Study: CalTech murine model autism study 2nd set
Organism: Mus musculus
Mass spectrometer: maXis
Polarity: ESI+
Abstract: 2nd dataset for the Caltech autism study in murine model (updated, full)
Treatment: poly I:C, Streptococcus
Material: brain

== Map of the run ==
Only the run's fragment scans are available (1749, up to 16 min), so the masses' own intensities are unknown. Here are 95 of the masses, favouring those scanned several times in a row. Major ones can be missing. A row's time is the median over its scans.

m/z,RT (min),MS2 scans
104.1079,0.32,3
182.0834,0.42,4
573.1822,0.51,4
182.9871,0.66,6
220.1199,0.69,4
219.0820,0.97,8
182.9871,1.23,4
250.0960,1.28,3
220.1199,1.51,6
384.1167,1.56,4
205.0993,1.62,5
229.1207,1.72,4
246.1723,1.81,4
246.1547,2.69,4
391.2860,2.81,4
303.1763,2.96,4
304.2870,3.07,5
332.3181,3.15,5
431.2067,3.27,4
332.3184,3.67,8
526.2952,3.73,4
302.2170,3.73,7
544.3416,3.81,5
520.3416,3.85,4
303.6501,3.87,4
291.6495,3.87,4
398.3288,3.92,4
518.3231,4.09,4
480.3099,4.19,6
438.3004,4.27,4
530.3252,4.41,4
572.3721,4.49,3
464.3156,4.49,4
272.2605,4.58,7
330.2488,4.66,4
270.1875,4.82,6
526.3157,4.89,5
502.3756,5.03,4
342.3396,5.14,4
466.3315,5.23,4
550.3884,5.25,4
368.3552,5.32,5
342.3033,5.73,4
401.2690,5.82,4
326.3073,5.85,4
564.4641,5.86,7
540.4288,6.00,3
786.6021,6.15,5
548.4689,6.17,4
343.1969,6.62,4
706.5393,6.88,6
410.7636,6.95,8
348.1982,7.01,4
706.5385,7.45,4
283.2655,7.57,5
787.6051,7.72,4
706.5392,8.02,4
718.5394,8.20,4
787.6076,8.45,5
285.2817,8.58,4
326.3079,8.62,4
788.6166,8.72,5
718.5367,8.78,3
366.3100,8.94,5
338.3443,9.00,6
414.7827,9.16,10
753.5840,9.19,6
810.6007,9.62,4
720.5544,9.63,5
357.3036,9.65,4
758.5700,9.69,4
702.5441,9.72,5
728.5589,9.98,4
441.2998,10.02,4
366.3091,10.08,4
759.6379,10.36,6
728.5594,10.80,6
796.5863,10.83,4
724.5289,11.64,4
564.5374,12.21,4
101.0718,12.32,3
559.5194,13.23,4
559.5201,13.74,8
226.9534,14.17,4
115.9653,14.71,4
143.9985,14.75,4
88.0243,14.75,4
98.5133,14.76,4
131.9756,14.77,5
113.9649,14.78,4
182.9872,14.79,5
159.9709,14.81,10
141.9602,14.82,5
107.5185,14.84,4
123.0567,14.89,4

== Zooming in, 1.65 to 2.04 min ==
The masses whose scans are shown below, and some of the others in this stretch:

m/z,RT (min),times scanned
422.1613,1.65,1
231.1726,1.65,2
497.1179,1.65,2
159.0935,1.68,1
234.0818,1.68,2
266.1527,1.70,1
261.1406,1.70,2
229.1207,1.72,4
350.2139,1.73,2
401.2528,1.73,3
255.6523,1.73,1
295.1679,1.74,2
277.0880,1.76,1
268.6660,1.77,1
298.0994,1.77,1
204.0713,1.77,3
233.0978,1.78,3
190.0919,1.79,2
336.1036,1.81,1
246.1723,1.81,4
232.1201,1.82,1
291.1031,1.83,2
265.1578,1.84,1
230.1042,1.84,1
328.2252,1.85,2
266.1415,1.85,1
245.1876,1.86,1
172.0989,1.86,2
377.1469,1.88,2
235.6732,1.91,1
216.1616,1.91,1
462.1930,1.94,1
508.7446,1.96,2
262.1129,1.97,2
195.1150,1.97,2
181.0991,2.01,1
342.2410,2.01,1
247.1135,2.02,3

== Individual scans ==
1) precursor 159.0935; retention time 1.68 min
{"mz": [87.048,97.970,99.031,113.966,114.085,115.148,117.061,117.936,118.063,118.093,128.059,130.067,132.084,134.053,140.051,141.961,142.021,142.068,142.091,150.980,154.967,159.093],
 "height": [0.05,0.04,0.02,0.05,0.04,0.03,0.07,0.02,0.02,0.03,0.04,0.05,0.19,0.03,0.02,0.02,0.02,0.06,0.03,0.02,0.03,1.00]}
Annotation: The ion is C10H11N2+. A better scan would help confirm this.

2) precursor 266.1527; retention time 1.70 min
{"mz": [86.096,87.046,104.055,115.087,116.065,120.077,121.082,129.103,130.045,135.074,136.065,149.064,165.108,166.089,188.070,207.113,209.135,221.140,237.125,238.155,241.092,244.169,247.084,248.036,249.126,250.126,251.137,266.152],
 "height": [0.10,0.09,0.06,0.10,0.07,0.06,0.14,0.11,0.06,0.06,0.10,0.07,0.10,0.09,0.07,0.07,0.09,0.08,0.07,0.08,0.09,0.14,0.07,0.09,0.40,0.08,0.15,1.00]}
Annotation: Neutral losses: NH3 to 249.126. Low-mass fragments fit 166.089 C9H12NO2+, 115.087 C5H11N2O+, 87.046 C4H7O2+.

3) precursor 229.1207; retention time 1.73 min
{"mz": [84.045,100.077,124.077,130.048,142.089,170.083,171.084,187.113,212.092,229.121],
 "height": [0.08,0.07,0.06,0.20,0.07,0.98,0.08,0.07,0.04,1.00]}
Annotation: The ion is C10H17N2O4+. Likely class: Carboxylic acids and derivatives.
Peak formulas, by exact mass:
  229.121 precursor
  212.092 C10H14NO4+ (NH3 lost)
  170.083 C8H12NO3+ (C2H5NO lost)
  124.077 C7H10NO+
  100.077 C5H10NO+
  84.045 C4H6NO+

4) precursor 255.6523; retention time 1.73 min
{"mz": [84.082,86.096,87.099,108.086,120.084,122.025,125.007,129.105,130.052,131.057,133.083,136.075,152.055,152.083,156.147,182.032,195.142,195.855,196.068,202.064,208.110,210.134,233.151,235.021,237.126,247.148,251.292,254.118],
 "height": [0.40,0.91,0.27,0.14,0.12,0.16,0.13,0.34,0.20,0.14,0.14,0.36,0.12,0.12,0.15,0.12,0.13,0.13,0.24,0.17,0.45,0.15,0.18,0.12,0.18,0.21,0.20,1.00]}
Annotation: Unknown.

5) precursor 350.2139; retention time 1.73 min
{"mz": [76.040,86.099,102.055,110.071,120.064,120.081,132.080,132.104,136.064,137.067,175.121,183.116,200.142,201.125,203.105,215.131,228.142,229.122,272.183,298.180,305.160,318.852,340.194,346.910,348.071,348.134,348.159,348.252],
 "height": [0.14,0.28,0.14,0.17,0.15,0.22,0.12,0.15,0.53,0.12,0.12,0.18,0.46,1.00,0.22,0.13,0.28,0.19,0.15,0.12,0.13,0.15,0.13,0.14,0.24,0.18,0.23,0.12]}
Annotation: Low-mass fragments fit 102.055 C4H8NO2+, 76.040 C2H6NO2+.

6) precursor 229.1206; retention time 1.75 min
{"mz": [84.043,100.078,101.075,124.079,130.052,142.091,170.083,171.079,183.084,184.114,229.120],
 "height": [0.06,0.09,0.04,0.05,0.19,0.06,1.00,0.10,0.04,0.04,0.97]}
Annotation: Tentative composition C10H17N2O4+. A better scan would help confirm this.
Peak formulas, by exact mass:
  229.120 precursor
  171.079 C7H11N2O3+ (C3H6O lost)
  170.083 C8H12NO3+ (C2H5NO lost)
  130.052 C5H8NO3+ (C5H9NO lost)

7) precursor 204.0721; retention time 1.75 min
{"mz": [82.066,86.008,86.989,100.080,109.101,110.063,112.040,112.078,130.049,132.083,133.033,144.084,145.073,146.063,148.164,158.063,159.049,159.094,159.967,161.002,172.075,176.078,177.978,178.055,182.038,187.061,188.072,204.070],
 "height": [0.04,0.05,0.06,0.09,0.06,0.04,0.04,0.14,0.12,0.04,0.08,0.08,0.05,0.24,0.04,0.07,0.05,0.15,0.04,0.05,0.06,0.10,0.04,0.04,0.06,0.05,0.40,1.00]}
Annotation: Neutral losses: CO to 176.078. Low-mass fragments fit 132.083 C9H10N+, 112.078 C6H10NO+.

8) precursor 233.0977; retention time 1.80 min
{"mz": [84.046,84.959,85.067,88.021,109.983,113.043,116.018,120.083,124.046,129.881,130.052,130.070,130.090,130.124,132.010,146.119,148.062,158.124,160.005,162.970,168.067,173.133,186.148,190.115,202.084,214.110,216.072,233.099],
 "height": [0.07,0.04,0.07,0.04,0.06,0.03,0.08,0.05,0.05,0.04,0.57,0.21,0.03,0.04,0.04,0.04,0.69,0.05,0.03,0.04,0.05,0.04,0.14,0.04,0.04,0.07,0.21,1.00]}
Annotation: Likely formula C9H16N2O3S ([M+H]+, ion C9H17N2O3S+). Likely class: Carboxylic acids and derivatives. A better scan would help confirm this.
Peak formulas, by exact mass:
  233.099 precursor
  216.072 C9H14NO3S+ (NH3 lost)
  168.067 C8H10NO3+
  146.119 C7H16NO2+ (C2HNOS lost)
  130.124 C7H16NO+
  130.070 C6H12NS+
  130.052 C5H8NO3+
  120.083 C8H10N+
  116.018 C4H6NOS+
  113.043 C6H9S+
  88.021 C3H6NS+
  84.046 C4H6NO+

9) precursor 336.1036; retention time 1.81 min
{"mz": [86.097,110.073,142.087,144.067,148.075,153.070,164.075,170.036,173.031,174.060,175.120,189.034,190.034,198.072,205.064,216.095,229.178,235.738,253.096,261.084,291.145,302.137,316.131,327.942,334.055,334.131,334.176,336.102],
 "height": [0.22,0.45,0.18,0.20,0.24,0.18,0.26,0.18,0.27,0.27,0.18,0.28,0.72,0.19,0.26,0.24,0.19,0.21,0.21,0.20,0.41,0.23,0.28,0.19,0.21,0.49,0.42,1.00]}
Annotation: Low-mass fragments fit 144.067 C6H10NO3+, 86.097 C5H12N+.

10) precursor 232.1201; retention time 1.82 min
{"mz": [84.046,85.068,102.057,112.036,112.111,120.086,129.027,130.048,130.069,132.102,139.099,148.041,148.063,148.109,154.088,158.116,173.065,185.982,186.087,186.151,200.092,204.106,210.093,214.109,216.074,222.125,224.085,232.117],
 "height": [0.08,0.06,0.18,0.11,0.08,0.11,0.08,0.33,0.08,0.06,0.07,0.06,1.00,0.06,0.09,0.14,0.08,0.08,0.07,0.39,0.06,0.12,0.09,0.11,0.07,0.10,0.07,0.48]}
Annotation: Tentative composition C10H18NO5+.

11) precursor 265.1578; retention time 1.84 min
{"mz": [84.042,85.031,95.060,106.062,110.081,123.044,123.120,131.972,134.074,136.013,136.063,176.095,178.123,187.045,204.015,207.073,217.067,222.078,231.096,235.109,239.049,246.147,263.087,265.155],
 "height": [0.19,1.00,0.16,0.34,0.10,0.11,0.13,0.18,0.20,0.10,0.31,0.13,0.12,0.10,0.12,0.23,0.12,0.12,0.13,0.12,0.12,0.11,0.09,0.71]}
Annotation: Tentative composition C14H21N2O3+. A better scan would help confirm this.

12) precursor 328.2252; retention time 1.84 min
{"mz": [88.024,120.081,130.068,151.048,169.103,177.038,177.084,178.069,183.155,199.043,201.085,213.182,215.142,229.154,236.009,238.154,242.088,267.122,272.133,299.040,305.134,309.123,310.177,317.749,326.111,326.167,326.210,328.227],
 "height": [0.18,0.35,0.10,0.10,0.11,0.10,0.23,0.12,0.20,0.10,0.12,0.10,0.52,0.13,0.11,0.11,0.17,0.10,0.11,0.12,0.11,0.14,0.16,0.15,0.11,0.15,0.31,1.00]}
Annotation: Tentative composition C16H30N3O4+. A better scan would help confirm this.

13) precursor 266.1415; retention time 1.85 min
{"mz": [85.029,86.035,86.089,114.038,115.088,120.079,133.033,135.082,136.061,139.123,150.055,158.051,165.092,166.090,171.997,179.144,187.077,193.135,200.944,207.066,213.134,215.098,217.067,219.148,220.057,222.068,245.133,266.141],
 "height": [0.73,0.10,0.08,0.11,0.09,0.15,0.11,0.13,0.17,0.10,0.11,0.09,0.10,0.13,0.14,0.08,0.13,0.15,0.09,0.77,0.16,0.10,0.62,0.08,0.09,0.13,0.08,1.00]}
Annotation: Tentative composition C14H20NO4+. This spectrum alone may not be enough to confirm it.

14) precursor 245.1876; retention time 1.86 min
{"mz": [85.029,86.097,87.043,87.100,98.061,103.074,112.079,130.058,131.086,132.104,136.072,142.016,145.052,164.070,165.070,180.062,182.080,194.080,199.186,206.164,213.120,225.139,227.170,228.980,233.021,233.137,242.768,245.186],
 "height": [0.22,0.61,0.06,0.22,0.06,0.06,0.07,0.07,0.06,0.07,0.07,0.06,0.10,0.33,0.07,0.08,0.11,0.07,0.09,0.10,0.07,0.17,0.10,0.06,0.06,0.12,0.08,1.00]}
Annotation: Likely formula C12H24N2O3 ([M+H]+, ion C12H25N2O3+).

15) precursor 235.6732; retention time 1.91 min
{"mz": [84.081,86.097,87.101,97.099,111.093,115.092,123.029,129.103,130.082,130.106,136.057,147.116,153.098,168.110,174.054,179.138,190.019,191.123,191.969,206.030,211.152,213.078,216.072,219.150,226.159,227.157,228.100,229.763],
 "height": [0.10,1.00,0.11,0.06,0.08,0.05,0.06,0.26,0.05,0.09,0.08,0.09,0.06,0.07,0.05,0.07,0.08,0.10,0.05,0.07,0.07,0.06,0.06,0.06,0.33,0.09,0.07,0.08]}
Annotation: Unassigned.

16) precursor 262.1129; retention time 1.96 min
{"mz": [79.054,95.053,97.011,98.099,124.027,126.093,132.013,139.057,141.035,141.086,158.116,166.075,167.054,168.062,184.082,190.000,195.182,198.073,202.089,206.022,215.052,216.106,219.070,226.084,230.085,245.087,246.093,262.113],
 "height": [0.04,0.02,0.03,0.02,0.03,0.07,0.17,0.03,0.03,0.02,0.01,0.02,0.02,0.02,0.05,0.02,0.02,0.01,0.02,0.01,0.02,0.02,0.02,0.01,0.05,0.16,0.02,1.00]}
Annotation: Neutral losses: NH3 to 245.087. Candidate ion formulas, none certain: C11H20NO4S+ 0.37.

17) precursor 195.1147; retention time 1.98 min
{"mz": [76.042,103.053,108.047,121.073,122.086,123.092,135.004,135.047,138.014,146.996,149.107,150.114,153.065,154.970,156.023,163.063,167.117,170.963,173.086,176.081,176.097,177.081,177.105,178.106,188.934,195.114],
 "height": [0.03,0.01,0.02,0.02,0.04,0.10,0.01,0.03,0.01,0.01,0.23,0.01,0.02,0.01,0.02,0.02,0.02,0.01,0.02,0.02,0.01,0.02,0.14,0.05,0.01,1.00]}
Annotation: Tentative composition C10H15N2O2+. This spectrum alone may not be enough to confirm it.
Peak formulas, by exact mass:
  195.114 precursor
  149.107 C9H13N2+ (CH2O2 lost)
  123.092 C7H11N2+ (C3H4O2 lost)

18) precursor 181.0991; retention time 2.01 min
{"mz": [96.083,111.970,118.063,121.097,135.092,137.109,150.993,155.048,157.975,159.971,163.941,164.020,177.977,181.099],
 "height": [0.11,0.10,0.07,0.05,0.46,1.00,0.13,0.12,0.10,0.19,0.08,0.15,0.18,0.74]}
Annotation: Neutral losses: CO2 to 137.109. Low-mass fragments fit 137.109 C8H13N2+. Candidate ion formulas, none certain: C9H13N2O2+ 0.16.

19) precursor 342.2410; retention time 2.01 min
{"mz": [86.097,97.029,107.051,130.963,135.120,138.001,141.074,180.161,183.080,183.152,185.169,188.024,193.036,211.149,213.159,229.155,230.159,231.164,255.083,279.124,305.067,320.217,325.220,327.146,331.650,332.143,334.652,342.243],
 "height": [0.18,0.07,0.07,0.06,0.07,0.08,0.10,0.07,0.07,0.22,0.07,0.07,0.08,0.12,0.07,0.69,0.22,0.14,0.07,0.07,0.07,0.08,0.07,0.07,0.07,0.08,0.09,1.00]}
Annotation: Tentatively diprotin A, CCC(C)C(N)C(=O)N1CCCC1C(=O)NC(C(=O)O)C(C)CC or a related isomer (C17H31N3O4, [M+H]+).
Peak formulas, by exact mass:
  342.243 precursor
  231.164 C15H21NO+•
  229.155 C11H21N2O3+
  211.149 C16H19+
  183.152 C10H19N2O+
  107.051 C7H7O+
  97.029 C5H5O2+
  86.097 C5H12N+
Structure candidates for C17H31N3O4 [M+H]+, most likely first:
  diprotin A, CCC(C)C(N)C(=O)N1CCCC1C(=O)NC(C(=O)O)C(C)CC: 45%
  Leu-Pro-Ile, CCC(C)C(NC(=O)C1CCCN1C(=O)C(N)CC(C)C)C(=O)O: 8%
  Ile-Pro-Leu, CCC(C)C(N)C(=O)N1CCCC1C(=O)NC(CC(C)C)C(=O)O: 5%
  other: 42%

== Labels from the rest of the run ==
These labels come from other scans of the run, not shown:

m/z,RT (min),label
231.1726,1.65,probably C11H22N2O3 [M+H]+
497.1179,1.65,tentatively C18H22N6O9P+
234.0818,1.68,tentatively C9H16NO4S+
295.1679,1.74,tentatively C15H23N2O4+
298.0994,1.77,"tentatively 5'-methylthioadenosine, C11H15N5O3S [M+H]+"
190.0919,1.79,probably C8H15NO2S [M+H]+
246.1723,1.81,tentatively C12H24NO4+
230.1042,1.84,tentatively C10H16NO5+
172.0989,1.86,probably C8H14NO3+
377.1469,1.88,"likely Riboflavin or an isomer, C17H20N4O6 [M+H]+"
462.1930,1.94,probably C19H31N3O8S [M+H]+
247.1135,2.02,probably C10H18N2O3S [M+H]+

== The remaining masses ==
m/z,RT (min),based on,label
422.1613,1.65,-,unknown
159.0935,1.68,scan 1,probably C10H11N2+
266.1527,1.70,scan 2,unknown
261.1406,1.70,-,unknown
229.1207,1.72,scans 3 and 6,C10H17N2O4+
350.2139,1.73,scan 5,unknown
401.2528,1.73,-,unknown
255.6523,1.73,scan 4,unknown
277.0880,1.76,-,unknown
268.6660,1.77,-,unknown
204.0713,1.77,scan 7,unknown
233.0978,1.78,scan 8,probably C9H16N2O3S [M+H]+
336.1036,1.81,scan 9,unknown
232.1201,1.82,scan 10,tentatively C10H18NO5+
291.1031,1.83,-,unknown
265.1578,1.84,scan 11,tentatively C14H21N2O3+
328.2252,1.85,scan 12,tentatively C16H30N3O4+
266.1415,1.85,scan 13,tentatively C14H20NO4+
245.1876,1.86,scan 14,probably C12H24N2O3 [M+H]+
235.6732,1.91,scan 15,unknown
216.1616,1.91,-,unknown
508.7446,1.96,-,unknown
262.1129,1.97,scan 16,unknown
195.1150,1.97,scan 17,tentatively C10H15N2O2+
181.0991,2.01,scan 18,unknown
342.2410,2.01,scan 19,"tentatively diprotin A or an isomer, C17H31N3O4 [M+H]+"